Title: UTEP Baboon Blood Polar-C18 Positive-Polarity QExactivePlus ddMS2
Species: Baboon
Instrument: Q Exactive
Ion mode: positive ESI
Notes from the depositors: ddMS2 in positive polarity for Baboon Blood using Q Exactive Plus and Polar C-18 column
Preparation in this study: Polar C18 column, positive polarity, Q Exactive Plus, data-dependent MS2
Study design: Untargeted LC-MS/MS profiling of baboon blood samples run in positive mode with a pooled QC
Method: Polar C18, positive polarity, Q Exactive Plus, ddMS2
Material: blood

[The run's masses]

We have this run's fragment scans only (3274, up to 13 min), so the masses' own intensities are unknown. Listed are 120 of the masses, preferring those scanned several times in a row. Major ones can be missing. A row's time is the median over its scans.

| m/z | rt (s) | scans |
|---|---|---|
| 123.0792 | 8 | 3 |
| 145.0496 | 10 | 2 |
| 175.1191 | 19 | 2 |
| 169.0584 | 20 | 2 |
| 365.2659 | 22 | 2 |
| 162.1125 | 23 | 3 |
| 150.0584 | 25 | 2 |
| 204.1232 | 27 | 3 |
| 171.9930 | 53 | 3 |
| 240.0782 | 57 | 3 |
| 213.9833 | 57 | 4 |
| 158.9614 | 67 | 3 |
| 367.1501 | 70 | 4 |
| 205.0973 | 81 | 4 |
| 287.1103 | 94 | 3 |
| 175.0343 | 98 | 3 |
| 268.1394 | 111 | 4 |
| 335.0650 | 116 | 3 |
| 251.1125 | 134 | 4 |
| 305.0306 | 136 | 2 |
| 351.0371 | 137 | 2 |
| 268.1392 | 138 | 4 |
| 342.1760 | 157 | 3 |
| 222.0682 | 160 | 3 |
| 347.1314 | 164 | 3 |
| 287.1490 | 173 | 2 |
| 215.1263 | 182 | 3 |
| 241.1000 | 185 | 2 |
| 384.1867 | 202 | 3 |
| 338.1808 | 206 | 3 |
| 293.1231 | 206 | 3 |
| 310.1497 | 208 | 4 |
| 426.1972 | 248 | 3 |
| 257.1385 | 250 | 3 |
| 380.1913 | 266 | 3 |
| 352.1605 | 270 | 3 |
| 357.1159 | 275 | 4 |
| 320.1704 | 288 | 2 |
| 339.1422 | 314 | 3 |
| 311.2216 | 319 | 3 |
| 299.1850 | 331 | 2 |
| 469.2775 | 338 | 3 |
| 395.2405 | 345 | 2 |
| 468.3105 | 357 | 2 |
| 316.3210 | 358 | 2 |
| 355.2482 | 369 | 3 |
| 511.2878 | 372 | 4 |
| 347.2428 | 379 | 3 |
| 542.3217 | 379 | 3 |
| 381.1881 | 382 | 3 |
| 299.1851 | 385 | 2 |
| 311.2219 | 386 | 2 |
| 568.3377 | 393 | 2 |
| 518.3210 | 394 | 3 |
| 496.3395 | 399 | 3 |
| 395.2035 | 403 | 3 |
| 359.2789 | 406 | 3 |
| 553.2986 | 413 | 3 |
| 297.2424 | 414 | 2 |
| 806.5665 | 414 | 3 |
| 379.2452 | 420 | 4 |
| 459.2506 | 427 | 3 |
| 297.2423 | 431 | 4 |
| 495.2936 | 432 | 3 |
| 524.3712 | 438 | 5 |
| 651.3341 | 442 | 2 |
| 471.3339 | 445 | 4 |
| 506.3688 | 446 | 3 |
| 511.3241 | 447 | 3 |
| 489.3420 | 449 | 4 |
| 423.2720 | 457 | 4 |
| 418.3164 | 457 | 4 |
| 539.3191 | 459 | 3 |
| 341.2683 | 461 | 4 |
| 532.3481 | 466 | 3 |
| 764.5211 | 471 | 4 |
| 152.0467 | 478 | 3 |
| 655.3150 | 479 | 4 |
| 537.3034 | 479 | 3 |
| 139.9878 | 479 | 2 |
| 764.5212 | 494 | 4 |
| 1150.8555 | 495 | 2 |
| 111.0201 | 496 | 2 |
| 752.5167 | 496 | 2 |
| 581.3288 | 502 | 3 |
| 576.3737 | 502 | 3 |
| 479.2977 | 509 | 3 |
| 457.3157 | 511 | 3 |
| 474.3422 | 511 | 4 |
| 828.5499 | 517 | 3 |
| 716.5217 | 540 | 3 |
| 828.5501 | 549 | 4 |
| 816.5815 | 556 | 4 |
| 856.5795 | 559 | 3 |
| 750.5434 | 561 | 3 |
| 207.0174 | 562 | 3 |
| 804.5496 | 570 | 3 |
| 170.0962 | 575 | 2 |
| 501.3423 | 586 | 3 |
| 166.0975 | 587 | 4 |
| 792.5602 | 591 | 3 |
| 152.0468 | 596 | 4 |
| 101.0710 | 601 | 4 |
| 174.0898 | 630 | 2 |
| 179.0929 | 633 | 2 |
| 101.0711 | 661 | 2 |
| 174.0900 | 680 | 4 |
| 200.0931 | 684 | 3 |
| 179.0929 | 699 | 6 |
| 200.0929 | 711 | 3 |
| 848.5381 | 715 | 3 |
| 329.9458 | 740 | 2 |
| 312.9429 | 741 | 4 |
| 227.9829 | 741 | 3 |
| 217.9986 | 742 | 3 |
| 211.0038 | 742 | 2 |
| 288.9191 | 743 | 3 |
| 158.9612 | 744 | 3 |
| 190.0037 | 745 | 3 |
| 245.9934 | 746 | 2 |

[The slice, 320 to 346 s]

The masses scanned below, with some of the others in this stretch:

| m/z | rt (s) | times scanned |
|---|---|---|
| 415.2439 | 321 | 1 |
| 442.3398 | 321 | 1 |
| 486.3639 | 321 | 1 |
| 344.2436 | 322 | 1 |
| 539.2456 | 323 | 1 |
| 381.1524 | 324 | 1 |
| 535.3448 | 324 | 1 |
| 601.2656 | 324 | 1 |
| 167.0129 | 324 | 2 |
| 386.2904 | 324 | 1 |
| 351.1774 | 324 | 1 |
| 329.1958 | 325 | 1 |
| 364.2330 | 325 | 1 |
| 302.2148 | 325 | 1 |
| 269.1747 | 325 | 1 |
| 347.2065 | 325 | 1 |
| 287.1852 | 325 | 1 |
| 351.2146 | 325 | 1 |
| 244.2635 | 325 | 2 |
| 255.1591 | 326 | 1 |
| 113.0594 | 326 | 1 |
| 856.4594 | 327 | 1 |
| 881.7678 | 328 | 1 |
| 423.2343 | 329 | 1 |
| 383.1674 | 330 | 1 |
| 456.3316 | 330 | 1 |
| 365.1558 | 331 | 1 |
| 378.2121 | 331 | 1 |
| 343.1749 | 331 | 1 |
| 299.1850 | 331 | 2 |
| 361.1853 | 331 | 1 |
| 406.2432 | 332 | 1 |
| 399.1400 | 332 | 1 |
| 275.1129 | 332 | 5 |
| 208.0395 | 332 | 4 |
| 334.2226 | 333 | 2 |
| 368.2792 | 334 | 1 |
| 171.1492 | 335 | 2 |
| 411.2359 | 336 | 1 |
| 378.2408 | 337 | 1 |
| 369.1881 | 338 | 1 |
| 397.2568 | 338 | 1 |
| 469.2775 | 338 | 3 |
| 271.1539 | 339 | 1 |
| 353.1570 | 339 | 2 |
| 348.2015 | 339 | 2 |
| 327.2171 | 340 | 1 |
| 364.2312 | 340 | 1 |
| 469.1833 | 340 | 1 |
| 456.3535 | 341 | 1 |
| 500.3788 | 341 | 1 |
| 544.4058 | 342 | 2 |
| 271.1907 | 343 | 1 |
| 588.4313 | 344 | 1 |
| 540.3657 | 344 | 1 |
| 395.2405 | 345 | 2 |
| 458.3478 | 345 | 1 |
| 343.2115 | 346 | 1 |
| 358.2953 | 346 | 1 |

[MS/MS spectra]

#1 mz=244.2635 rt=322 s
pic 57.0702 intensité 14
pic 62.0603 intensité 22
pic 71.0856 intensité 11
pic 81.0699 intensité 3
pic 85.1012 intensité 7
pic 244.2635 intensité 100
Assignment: C15H34NO+; most likely C15H33NO as [M+H]+. No structure assigned.
Peak formulas, by exact mass: m/z 244.2635 C15H34NO+ (precursor) | m/z 85.1012 C6H13+ | m/z 81.0699 C6H9+ | m/z 71.0856 C5H11+ | m/z 62.0603 C2H8NO+ | m/z 57.0702 C4H9+
Possible structures for C15H33NO [M+H]+ (probability): 2-(tridecan-2-ylamino)ethanol, CCCCCCCCCCCC(C)NCCO, p=16% | not listed, p=84%

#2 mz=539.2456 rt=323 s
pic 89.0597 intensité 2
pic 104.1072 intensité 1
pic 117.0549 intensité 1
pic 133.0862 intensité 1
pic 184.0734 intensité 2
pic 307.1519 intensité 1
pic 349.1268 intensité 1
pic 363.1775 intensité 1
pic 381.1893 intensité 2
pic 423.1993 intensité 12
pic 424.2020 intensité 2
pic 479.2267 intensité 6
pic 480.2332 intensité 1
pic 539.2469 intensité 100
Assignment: Tentative composition C25H40NaO11+.
Peak formulas, by exact mass: m/z 539.2469 C25H40NaO11+ (precursor) | m/z 423.1993 C20H32NaO8+ | m/z 363.1775 C18H28NaO6+ | m/z 349.1268 C16H22NaO7+ | m/z 307.1519 C15H24NaO5+ | m/z 133.0862 C6H13O3+ | m/z 117.0549 C5H9O3+ | m/z 89.0597 C4H9O2+

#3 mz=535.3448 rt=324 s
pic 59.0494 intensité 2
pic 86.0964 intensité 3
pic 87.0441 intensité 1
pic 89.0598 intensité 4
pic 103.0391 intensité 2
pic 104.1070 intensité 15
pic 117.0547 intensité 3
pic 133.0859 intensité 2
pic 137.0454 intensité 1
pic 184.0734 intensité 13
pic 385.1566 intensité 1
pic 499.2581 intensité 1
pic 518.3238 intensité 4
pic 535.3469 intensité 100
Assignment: Low-mass fragments fit 133.0859 C6H13O3+, 117.0547 C5H9O3+, 104.1070 C5H14NO+, 103.0391 C4H7O3+, 89.0598 C4H9O2+, 87.0441 C4H7O2+, 86.0964 C5H12N+, 59.0494 C3H7O+.

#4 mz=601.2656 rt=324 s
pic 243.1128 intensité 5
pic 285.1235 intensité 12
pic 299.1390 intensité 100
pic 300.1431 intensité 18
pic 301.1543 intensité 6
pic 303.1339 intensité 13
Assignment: Ion formula C33H37N4O7+; adduct and structure open.
Peak formulas, by exact mass: m/z 303.1339 C16H19N2O4+ | m/z 301.1543 C17H21N2O3+ | m/z 299.1390 C17H19N2O3+ | m/z 285.1235 C16H17N2O3+ | m/z 243.1128 C14H15N2O2+

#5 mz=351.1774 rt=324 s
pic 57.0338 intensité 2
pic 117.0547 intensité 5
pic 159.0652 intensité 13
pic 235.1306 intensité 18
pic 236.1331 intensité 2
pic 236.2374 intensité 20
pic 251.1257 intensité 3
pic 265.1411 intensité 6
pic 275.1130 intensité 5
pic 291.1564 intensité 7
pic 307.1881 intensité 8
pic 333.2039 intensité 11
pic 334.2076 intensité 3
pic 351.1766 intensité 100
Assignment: Tentative composition C17H28NaO6+. This ion alone may not settle the call.
Peak formulas, by exact mass: m/z 351.1766 C17H28NaO6+ (precursor) | m/z 307.1881 C16H28NaO4+ (loss of CO2) | m/z 291.1564 C15H24NaO4+ (loss of C2H4O2) | m/z 265.1411 C13H22NaO4+ (loss of C4H6O2) | m/z 251.1257 C12H20NaO4+ | m/z 235.1306 C12H20NaO3+ | m/z 159.0652 C7H11O4+ | m/z 117.0547 C5H9O3+ | m/z 57.0338 C3H5O+

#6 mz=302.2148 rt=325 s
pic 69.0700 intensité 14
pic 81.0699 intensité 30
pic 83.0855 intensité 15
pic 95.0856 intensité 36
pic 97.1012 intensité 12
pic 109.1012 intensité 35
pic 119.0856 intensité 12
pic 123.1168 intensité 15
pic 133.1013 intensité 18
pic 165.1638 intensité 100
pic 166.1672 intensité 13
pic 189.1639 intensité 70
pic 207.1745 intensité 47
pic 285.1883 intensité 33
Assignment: Tentative composition C16H32NO2S+.
Peak formulas, by exact mass: m/z 285.1883 C16H29O2S+ (loss of NH3) | m/z 207.1745 C14H23O+ | m/z 189.1639 C14H21+ | m/z 165.1638 C12H21+ | m/z 133.1013 C10H13+ | m/z 123.1168 C9H15+ | m/z 119.0856 C9H11+ | m/z 109.1012 C8H13+ | m/z 97.1012 C7H13+ | m/z 95.0856 C7H11+ | m/z 83.0855 C6H11+ | m/z 81.0699 C6H9+ | m/z 69.0700 C5H9+

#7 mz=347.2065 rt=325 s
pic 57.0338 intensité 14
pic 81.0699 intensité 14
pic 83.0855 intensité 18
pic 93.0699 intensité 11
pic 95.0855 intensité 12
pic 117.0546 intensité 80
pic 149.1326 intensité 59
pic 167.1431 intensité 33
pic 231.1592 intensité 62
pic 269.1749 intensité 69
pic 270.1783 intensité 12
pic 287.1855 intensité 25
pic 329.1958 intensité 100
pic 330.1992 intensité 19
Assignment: Tentative composition C17H31O7+.
Peak formulas, by exact mass: m/z 329.1958 C17H29O6+ (loss of H2O) | m/z 287.1855 C15H27O5+ (loss of C2H4O2) | m/z 269.1749 C15H25O4+ (loss of C2H6O3) | m/z 231.1592 C12H23O4+ | m/z 167.1431 C11H19O+ | m/z 149.1326 C11H17+ | m/z 117.0546 C5H9O3+ | m/z 95.0855 C7H11+ | m/z 93.0699 C7H9+ | m/z 83.0855 C6H11+ | m/z 81.0699 C6H9+ | m/z 57.0338 C3H5O+

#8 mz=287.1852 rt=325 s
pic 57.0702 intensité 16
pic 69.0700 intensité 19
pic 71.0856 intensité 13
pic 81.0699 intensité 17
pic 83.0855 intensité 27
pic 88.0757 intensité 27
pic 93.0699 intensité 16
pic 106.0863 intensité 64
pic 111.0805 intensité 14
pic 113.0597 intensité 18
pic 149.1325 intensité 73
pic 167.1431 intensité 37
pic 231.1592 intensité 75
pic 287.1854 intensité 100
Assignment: Ion formula C15H27O5+; adduct and structure open.
Peak formulas, by exact mass: m/z 287.1854 C15H27O5+ (precursor) | m/z 231.1592 C12H23O4+ (loss of C3H4O) | m/z 167.1431 C11H19O+ | m/z 149.1325 C11H17+ | m/z 113.0597 C6H9O2+ | m/z 111.0805 C7H11O+ | m/z 93.0699 C7H9+ | m/z 83.0855 C6H11+ | m/z 81.0699 C6H9+ | m/z 71.0856 C5H11+ | m/z 69.0700 C5H9+ | m/z 57.0702 C4H9+

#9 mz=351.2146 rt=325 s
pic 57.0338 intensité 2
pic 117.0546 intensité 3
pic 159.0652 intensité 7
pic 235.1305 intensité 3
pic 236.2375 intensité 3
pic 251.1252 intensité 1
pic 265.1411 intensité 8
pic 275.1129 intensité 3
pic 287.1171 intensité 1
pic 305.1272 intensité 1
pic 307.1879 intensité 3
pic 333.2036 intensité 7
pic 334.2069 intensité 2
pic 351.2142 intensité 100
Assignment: C18H32NaO5+; most likely C18H32O5 as [M+Na]+. No structure assigned.
Peak formulas, by exact mass: m/z 351.2142 C18H32NaO5+ (precursor) | m/z 333.2036 C18H30NaO4+ (loss of H2O) | m/z 307.1879 C16H28NaO4+ (loss of C2H4O) | m/z 265.1411 C13H22NaO4+ (loss of C5H10O) | m/z 251.1252 C12H20NaO4+ | m/z 235.1305 C12H20NaO3+ | m/z 159.0652 C7H11O4+ | m/z 117.0546 C5H9O3+ | m/z 57.0338 C3H5O+

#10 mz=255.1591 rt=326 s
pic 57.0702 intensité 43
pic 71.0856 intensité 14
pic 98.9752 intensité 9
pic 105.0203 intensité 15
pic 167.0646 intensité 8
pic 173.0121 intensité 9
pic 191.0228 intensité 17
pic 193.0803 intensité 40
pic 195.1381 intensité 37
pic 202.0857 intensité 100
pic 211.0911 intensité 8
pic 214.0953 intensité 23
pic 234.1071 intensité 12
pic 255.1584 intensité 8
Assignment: Tentative composition C14H23O4+. Much of the strong signal is not assigned to this ion.

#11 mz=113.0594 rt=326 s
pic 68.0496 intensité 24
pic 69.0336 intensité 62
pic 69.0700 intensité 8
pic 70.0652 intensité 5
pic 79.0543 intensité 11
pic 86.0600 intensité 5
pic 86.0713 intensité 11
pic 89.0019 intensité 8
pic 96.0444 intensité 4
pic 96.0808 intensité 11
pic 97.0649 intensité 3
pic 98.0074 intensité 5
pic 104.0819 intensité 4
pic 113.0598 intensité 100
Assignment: Ion formula C6H9O2+; adduct and structure open.
Peak formulas, by exact mass: m/z 113.0598 C6H9O2+ (precursor) | m/z 69.0700 C5H9+ (loss of CO2) | m/z 69.0336 C4H5O+ (loss of C2H4O)
Possible structures for C6H10O3 [M+H-H2O]+ (probability): (Hydroxyethyl)methacrylate, C=C(C)C(=O)OCCO, p=27% | 2-hydroxyethyl but-2-enoate, CC=CC(=O)OCCO, p=4% | not listed, p=69%

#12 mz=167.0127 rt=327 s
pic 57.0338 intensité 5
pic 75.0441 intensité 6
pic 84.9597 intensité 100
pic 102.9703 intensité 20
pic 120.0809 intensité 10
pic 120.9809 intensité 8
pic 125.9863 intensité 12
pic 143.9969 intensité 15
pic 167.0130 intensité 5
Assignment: Reads as inorganic or metal-containing ion.

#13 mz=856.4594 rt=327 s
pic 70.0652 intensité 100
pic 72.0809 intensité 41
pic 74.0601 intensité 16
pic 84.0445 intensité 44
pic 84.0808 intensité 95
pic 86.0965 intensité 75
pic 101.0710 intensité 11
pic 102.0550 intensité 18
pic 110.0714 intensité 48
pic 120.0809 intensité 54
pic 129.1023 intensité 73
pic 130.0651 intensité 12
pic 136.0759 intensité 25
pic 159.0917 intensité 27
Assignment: Low-mass fragments fit 159.0917 C10H11N2+, 136.0759 C8H10NO+, 130.0651 C9H8N+, 129.1023 C6H13N2O+, 120.0809 C8H10N+, 110.0714 C5H8N3+, 102.0550 C4H8NO2+, 101.0710 C4H9N2O+, 86.0965 C5H12N+, 84.0808 C5H10N+, 84.0445 C4H6NO+, 74.0601 C3H8NO+, 72.0809 C4H10N+, 70.0652 C4H8N+.

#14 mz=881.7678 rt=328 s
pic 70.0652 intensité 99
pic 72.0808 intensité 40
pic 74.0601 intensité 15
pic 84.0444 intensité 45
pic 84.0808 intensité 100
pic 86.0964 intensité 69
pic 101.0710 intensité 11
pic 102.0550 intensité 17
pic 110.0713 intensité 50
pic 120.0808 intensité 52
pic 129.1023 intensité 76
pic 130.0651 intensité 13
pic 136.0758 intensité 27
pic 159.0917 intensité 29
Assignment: Low-mass fragments fit 159.0917 C10H11N2+, 136.0758 C8H10NO+, 130.0651 C9H8N+, 129.1023 C6H13N2O+, 120.0808 C8H10N+, 110.0713 C5H8N3+, 102.0550 C4H8NO2+, 101.0710 C4H9N2O+, 86.0964 C5H12N+, 84.0808 C5H10N+, 84.0444 C4H6NO+, 74.0601 C3H8NO+, 72.0808 C4H10N+, 70.0652 C4H8N+.

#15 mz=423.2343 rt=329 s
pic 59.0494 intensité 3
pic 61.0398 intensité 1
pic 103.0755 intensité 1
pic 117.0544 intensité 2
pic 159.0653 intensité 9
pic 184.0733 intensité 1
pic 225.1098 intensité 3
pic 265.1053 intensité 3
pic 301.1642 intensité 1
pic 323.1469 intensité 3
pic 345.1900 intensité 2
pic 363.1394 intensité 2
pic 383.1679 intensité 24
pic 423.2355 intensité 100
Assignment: Low-mass fragments fit 159.0653 C7H11O4+, 117.0544 C5H9O3+, 103.0755 C5H11O2+, 59.0494 C3H7O+.

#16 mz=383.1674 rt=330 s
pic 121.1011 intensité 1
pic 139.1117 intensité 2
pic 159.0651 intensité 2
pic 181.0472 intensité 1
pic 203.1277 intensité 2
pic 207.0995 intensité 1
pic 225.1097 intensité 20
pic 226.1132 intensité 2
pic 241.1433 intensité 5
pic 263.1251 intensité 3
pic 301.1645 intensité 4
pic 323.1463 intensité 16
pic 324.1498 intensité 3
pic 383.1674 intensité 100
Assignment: Tentative composition C17H28NaO8+.
Peak formulas, by exact mass: m/z 383.1674 C17H28NaO8+ (precursor) | m/z 323.1463 C15H24NaO6+ (loss of C2H4O2) | m/z 301.1645 C15H25O6+ (loss of C2H3NaO2) | m/z 263.1251 C13H20NaO4+ | m/z 241.1433 C13H21O4+ | m/z 225.1097 C10H18NaO4+ | m/z 207.0995 C10H16NaO3+ | m/z 203.1277 C10H19O4+ | m/z 181.0472 C7H10NaO4+ | m/z 159.0651 C7H11O4+ | m/z 139.1117 C9H15O+ | m/z 121.1011 C9H13+

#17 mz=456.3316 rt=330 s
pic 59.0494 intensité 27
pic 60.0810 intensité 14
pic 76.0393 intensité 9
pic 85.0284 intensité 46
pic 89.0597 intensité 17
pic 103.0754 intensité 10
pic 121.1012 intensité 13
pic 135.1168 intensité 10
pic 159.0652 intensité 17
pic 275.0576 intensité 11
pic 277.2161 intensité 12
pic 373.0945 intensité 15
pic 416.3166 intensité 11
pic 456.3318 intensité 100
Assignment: Fragments are those of a acylcarnitine. Mass fits CAR 18:2;O2, C25H45NO6, as [M+H]+.
Peak formulas, by exact mass: m/z 456.3318 C25H46NO6+ (precursor) | m/z 277.2161 C18H29O2+ | m/z 159.0652 C7H11O4+ | m/z 135.1168 C10H15+ | m/z 121.1012 C9H13+ | m/z 103.0754 C5H11O2+ | m/z 85.0284 C4H5O2+ | m/z 76.0393 C2H6NO2+ | m/z 60.0810 C3H10N+ | m/z 59.0494 C3H7O+

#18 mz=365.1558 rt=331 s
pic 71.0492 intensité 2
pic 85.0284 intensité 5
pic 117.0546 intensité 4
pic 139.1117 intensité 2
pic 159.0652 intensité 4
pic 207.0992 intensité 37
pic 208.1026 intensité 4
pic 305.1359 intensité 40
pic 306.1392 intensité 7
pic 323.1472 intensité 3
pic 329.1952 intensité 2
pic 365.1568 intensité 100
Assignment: Tentative composition C17H26NaO7+. This ion alone may not settle the call.
Peak formulas, by exact mass: m/z 365.1568 C17H26NaO7+ (precursor) | m/z 323.1472 C15H24NaO6+ (loss of C2H2O) | m/z 305.1359 C15H22NaO5+ (loss of C2H4O2) | m/z 207.0992 C10H16NaO3+ | m/z 159.0652 C7H11O4+ | m/z 139.1117 C9H15O+ | m/z 117.0546 C5H9O3+ | m/z 85.0284 C4H5O2+ | m/z 71.0492 C4H7O+

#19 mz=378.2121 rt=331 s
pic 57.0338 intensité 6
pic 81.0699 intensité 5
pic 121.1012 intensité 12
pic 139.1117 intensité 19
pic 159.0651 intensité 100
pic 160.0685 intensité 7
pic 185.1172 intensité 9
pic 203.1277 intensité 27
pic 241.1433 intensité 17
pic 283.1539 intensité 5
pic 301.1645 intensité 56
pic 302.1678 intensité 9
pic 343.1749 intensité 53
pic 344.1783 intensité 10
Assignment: Tentative composition C17H32NO8+.
Peak formulas, by exact mass: m/z 343.1749 C17H27O7+ (loss of H2O + NH3) | m/z 301.1645 C15H25O6+ (loss of C2H7NO2) | m/z 283.1539 C15H23O5+ | m/z 241.1433 C13H21O4+ | m/z 203.1277 C10H19O4+ | m/z 185.1172 C10H17O3+ | m/z 159.0651 C7H11O4+ | m/z 139.1117 C9H15O+ | m/z 121.1012 C9H13+ | m/z 81.0699 C6H9+ | m/z 57.0338 C3H5O+

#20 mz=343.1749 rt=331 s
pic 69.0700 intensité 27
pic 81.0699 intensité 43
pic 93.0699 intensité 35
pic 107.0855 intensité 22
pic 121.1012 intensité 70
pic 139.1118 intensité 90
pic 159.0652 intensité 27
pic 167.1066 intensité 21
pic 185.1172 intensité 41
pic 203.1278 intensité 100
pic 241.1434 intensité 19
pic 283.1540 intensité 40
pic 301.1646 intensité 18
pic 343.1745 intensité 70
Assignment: Tentative composition C17H27O7+.
Peak formulas, by exact mass: m/z 343.1745 C17H27O7+ (precursor) | m/z 301.1646 C15H25O6+ (loss of C2H2O) | m/z 283.1540 C15H23O5+ (loss of C2H4O2) | m/z 241.1434 C13H21O4+ | m/z 203.1278 C10H19O4+ | m/z 185.1172 C10H17O3+ | m/z 167.1066 C10H15O2+ | m/z 159.0652 C7H11O4+ | m/z 139.1118 C9H15O+ | m/z 121.1012 C9H13+ | m/z 107.0855 C8H11+ | m/z 93.0699 C7H9+ | m/z 81.0699 C6H9+ | m/z 69.0700 C5H9+

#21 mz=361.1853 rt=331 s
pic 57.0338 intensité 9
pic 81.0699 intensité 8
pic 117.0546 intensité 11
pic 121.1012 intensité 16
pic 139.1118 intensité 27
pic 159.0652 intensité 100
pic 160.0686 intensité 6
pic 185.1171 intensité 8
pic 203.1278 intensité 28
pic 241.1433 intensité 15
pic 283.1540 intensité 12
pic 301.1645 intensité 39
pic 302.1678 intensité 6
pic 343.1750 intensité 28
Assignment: Ion formula C17H29O8+; adduct and structure open.
Peak formulas, by exact mass: m/z 343.1750 C17H27O7+ (loss of H2O) | m/z 301.1645 C15H25O6+ (loss of C2H4O2) | m/z 283.1540 C15H23O5+ (loss of C2H6O3) | m/z 241.1433 C13H21O4+ | m/z 203.1278 C10H19O4+ | m/z 185.1171 C10H17O3+ | m/z 159.0652 C7H11O4+ | m/z 139.1118 C9H15O+ | m/z 121.1012 C9H13+ | m/z 117.0546 C5H9O3+ | m/z 81.0699 C6H9+ | m/z 57.0338 C3H5O+

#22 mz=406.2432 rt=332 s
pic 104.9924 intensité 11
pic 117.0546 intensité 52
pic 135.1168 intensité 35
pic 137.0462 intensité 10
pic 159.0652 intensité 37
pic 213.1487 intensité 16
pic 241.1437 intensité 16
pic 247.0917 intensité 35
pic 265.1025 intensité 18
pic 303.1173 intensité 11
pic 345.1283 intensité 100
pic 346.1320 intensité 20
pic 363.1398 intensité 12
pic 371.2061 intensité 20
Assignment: Losses from the precursor: H2O + NH3 to 371.2061. Low-mass fragments fit 159.0652 C7H11O4+, 135.1168 C10H15+, 117.0546 C5H9O3+.

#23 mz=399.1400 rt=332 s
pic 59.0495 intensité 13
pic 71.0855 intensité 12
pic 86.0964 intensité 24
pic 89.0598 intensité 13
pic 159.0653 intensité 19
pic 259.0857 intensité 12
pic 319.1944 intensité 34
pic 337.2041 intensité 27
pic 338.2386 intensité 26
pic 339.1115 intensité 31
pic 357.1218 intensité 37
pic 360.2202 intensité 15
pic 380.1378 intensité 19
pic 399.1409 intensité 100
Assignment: Low-mass fragments fit 159.0653 C7H11O4+, 89.0598 C4H9O2+, 86.0964 C5H12N+, 71.0855 C5H11+, 59.0495 C3H7O+.

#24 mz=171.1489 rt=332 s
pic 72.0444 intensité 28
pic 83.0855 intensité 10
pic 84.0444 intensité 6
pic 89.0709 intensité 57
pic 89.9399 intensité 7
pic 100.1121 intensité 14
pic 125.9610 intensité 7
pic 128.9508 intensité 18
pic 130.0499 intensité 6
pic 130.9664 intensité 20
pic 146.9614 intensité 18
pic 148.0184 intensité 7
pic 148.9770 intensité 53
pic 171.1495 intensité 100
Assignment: [M+H]+ of C9H18N2O; a weak lead is 3-Cyclohexyl-1,1-dimethylurea, CN(C)C(=O)NC1CCCCC1 or something close to it.

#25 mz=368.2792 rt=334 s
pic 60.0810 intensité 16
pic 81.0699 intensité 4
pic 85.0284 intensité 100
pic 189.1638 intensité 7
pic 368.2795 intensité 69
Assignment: Lipid: CAR 14:2 (C21H37NO4, [M+H]+).
Peak formulas, by exact mass: m/z 368.2795 C21H38NO4+ (precursor) | m/z 189.1638 C14H21+ | m/z 85.0284 C4H5O2+ | m/z 81.0699 C6H9+ | m/z 60.0810 C3H10N+

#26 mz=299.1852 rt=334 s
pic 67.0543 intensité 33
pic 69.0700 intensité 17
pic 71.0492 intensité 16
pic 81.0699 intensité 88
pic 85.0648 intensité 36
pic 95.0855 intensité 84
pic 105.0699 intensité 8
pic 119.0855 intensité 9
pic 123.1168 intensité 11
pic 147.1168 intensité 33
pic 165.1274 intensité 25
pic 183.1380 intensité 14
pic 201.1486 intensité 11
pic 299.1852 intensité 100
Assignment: Ion formula C16H27O5+; adduct and structure open.
Peak formulas, by exact mass: m/z 299.1852 C16H27O5+ (precursor) | m/z 201.1486 C11H21O3+ (loss of C5H6O2) | m/z 183.1380 C11H19O2+ | m/z 165.1274 C11H17O+ | m/z 147.1168 C11H15+ | m/z 123.1168 C9H15+ | m/z 119.0855 C9H11+ | m/z 105.0699 C8H9+ | m/z 95.0855 C7H11+ | m/z 85.0648 C5H9O+ | m/z 81.0699 C6H9+ | m/z 71.0492 C4H7O+ | m/z 69.0700 C5H9+ | m/z 67.0543 C5H7+

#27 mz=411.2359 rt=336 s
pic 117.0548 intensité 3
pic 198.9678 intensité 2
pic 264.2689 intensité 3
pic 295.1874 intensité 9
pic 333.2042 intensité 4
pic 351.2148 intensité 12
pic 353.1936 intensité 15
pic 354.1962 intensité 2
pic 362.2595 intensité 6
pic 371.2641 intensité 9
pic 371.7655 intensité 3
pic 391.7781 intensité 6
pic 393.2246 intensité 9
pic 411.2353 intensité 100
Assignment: Losses from the precursor: H2O to 393.2246, C2H4O2 to 351.2148. Low-mass fragments fit 117.0548 C5H9O3+.

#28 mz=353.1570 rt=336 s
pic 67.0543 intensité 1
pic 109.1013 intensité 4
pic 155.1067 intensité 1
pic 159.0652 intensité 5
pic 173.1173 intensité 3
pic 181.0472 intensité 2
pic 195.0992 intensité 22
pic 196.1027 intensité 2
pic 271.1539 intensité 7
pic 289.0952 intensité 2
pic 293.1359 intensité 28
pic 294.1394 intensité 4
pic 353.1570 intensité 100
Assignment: C16H26NaO7+; most likely C16H26O7 as [M+Na]+. No structure assigned.
Peak formulas, by exact mass: m/z 353.1570 C16H26NaO7+ (precursor) | m/z 293.1359 C14H22NaO5+ (loss of C2H4O2) | m/z 271.1539 C14H23O5+ (loss of C2H3NaO2) | m/z 195.0992 C9H16NaO3+ | m/z 181.0472 C7H10NaO4+ | m/z 173.1173 C9H17O3+ | m/z 159.0652 C7H11O4+ | m/z 155.1067 C9H15O2+ | m/z 109.1013 C8H13+ | m/z 67.0543 C5H7+

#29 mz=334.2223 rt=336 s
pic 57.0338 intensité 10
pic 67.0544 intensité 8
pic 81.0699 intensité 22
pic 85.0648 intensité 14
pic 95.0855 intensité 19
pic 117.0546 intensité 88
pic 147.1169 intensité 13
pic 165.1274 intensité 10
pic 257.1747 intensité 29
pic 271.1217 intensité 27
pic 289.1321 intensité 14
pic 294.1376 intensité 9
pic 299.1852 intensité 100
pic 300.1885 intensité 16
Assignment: Losses from the precursor: H2O + NH3 to 299.1852. Low-mass fragments fit 117.0546 C5H9O3+, 95.0855 C7H11+, 85.0648 C5H9O+, 81.0699 C6H9+, 67.0544 C5H7+, 57.0338 C3H5O+. Tentative formulas, best first: C16H32NO6+, score 0.42.

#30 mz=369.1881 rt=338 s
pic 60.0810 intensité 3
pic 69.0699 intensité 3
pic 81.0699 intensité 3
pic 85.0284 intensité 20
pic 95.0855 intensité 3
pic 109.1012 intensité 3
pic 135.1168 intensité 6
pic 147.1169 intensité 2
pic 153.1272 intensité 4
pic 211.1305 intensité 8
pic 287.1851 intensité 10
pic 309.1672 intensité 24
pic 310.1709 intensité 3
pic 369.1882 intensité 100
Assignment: C17H30NaO7+; most likely C17H30O7 as [M+Na]+. No structure assigned.
Peak formulas, by exact mass: m/z 369.1882 C17H30NaO7+ (precursor) | m/z 309.1672 C15H26NaO5+ (loss of C2H4O2) | m/z 287.1851 C15H27O5+ (loss of C2H3NaO2) | m/z 211.1305 C10H20NaO3+ | m/z 153.1272 C10H17O+ | m/z 147.1169 C11H15+ | m/z 135.1168 C10H15+ | m/z 109.1012 C8H13+ | m/z 95.0855 C7H11+ | m/z 85.0284 C4H5O2+ | m/z 81.0699 C6H9+ | m/z 69.0699 C5H9+

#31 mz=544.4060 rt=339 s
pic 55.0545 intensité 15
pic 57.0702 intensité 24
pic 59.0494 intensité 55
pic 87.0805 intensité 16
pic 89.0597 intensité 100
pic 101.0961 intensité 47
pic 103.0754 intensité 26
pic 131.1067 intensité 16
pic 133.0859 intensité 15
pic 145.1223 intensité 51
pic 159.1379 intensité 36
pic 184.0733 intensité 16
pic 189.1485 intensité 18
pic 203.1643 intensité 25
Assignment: Tentatively CCCCOCCOCCOCCOCCOCCOCCOCCOCCOCCOCCCC (C26H54O10, [M+NH4]+). A better scan would help confirm this.
Peak formulas, by exact mass: m/z 203.1643 C11H23O3+ | m/z 189.1485 C10H21O3+ | m/z 159.1379 C9H19O2+ | m/z 145.1223 C8H17O2+ | m/z 133.0859 C6H13O3+ | m/z 131.1067 C7H15O2+ | m/z 103.0754 C5H11O2+ | m/z 101.0961 C6H13O+ | m/z 89.0597 C4H9O2+ | m/z 87.0805 C5H11O+ | m/z 59.0494 C3H7O+ | m/z 57.0702 C4H9+ | m/z 55.0545 C4H7+
Possible structures for C26H54O10 [M+NH4]+ (probability): CCCCOCCOCCOCCOCCOCCOCCOCCOCCOCCOCCCC, p=51% | not listed, p=49%

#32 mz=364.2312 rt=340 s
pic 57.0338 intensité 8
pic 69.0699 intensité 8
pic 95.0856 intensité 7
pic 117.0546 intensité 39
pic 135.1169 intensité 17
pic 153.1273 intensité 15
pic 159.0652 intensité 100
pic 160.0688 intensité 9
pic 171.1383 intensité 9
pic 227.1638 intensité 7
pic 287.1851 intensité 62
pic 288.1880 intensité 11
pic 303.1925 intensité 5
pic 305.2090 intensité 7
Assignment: Tentative composition C17H34NO7+. This ion alone may not settle the call.
Peak formulas, by exact mass: m/z 287.1851 C15H27O5+ (loss of C2H7NO2) | m/z 227.1638 C13H23O3+ | m/z 171.1383 C10H19O2+ | m/z 159.0652 C7H11O4+ | m/z 153.1273 C10H17O+ | m/z 135.1169 C10H15+ | m/z 117.0546 C5H9O3+ | m/z 95.0856 C7H11+ | m/z 69.0699 C5H9+ | m/z 57.0338 C3H5O+

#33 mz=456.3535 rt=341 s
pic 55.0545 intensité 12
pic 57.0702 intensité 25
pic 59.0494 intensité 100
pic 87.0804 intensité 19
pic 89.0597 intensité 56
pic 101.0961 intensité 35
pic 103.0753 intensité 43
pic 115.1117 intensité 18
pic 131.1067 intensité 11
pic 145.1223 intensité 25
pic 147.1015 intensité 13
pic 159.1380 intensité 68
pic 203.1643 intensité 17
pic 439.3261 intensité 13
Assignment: C22H50NO8+; most likely C22H46O8 as [M+NH4]+. No structure assigned.
Peak formulas, by exact mass: m/z 439.3261 C22H47O8+ (loss of NH3) | m/z 203.1643 C11H23O3+ | m/z 159.1380 C9H19O2+ | m/z 147.1015 C7H15O3+ | m/z 145.1223 C8H17O2+ | m/z 131.1067 C7H15O2+ | m/z 115.1117 C7H15O+ | m/z 103.0753 C5H11O2+ | m/z 101.0961 C6H13O+ | m/z 89.0597 C4H9O2+ | m/z 87.0804 C5H11O+ | m/z 59.0494 C3H7O+ | m/z 57.0702 C4H9+ | m/z 55.0545 C4H7+

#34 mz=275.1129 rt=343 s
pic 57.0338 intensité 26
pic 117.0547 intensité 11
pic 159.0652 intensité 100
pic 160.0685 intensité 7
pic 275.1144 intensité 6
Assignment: Tentative formulas, best first: C12H19O7+, score 0.88. The first would be C12H18O7 as [M+H]+. If C12H19O7+: fragments: 159.0652 C7H11O4+, 117.0547 C5H9O3+, 57.0338 C3H5O+.

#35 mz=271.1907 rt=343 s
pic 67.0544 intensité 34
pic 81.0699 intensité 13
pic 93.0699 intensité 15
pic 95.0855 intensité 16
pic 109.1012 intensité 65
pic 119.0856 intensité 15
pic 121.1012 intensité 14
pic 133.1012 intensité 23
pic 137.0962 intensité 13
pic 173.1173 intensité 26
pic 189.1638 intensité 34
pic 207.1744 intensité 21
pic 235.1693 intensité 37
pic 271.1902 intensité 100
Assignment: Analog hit: Brassylic acid | O=C(O)CCCCCCCCCCCC(=O)O | [M+H]+ | delta +26.0157 | +C2H2. Formula C15H26O4, [M+H]+. Most simply C2H2 more (two carbons and a double bond), position undetermined. Treat the relationship as a lead only.
Peak formulas, by exact mass: m/z 271.1902 C15H27O4+ (precursor) | m/z 235.1693 C15H23O2+ (loss of 2 H2O) | m/z 207.1744 C14H23O+ (loss of CH2O2 + H2O) | m/z 189.1638 C14H21+ | m/z 137.0962 C9H13O+ | m/z 133.1012 C10H13+ | m/z 121.1012 C9H13+ | m/z 119.0856 C9H11+ | m/z 109.1012 C8H13+ | m/z 95.0855 C7H11+ | m/z 93.0699 C7H9+ | m/z 81.0699 C6H9+ | m/z 67.0544 C5H7+

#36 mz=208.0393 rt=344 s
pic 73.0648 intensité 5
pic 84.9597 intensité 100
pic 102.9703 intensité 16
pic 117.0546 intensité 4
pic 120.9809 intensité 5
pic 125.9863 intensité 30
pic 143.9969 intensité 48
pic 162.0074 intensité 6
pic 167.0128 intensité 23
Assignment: Likely calcium adduct ion: CaC7H10N3O2+.

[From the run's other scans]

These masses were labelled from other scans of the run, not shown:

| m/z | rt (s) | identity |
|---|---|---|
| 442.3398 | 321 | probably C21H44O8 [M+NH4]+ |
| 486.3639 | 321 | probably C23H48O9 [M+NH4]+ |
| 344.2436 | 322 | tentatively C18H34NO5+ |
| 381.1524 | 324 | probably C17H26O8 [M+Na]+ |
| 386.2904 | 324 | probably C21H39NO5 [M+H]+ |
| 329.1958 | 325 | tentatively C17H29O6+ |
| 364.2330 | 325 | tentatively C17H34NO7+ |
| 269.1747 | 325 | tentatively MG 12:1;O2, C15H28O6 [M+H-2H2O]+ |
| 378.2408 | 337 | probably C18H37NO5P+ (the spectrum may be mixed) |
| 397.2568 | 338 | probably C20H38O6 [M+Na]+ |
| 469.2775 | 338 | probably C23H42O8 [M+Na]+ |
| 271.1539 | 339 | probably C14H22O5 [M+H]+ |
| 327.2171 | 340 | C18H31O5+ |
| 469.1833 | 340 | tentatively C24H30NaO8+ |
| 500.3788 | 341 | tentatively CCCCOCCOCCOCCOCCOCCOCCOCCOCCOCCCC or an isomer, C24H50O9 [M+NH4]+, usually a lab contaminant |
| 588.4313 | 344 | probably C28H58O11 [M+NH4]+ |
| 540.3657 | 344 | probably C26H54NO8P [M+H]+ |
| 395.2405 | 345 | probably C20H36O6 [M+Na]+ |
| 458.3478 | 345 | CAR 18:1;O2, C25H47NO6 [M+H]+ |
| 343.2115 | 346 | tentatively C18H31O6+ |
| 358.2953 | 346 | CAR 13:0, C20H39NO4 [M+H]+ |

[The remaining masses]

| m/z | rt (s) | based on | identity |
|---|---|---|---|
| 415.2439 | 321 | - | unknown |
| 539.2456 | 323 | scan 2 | tentatively C25H40NaO11+ |
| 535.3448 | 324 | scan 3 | unknown |
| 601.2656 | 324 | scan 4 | C33H37N4O7+ |
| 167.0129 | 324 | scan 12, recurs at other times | probably an inorganic or metal-containing ion (perhaps background, or a peak's tail) |
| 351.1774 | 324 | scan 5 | tentatively C17H28NaO6+ |
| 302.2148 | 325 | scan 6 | tentatively C16H32NO2S+ |
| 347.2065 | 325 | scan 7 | tentatively C17H31O7+ |
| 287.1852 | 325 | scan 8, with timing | probably [M+H-H2O]+ of the molecule that gives 269.1747 (tentatively MG 12:1;O2) |
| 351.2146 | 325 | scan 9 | probably C18H32O5 [M+Na]+ |
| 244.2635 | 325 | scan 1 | probably C15H33NO [M+H]+ |
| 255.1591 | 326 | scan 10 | tentatively C14H23O4+ (the spectrum may be mixed) |
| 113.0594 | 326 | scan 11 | C6H9O2+ |
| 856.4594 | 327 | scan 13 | unknown |
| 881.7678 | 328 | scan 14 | unknown |
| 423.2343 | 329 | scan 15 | unknown |
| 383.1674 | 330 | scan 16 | tentatively C17H28NaO8+ |
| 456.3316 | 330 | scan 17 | CAR 18:2;O2, C25H45NO6 [M+H]+ |
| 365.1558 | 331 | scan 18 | tentatively C17H26NaO7+ |
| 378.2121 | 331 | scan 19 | tentatively C17H32NO8+ |
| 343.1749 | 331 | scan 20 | tentatively C17H27O7+ |
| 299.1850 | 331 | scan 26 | C16H27O5+ |
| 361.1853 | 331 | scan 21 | C17H29O8+ |
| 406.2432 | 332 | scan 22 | unknown |
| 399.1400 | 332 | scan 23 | unknown |
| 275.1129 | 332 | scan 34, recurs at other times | unknown (perhaps background, or a peak's tail) |
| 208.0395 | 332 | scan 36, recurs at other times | probably a calcium adduct ion (perhaps background, or a peak's tail) |
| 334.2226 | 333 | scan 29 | unknown |
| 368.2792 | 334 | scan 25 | CAR 14:2, C21H37NO4 [M+H]+ |
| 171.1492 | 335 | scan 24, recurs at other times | tentatively 3-Cyclohexyl-1,1-dimethylurea or an isomer, C9H18N2O [M+H]+ (perhaps background, or a peak's tail) |
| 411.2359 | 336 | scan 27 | unknown |
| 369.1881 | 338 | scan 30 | probably C17H30O7 [M+Na]+ |
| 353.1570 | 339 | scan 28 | probably C16H26O7 [M+Na]+ |
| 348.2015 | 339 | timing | probably [M+NH4]+ of the molecule that gives 353.1570 (C16H26O7) |
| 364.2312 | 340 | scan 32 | tentatively C17H34NO7+ |
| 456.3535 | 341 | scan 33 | probably C22H46O8 [M+NH4]+ |
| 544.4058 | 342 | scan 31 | tentatively CCCCOCCOCCOCCOCCOCCOCCOCCOCCOCCOCCCC, C26H54O10 [M+NH4]+, usually a lab contaminant |
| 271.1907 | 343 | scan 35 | probably C15H26O4 [M+H]+ |

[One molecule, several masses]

- At 325 s, 2 masses probably come from one molecule, tentatively MG 12:1;O2 (C15H28O6): 269.1747 [M+H-2H2O]+ and 287.1852 [M+H-H2O]+.
- At 339 s, 2 masses probably come from one molecule, C16H26O7: 353.1570 [M+Na]+ and 348.2015 [M+NH4]+.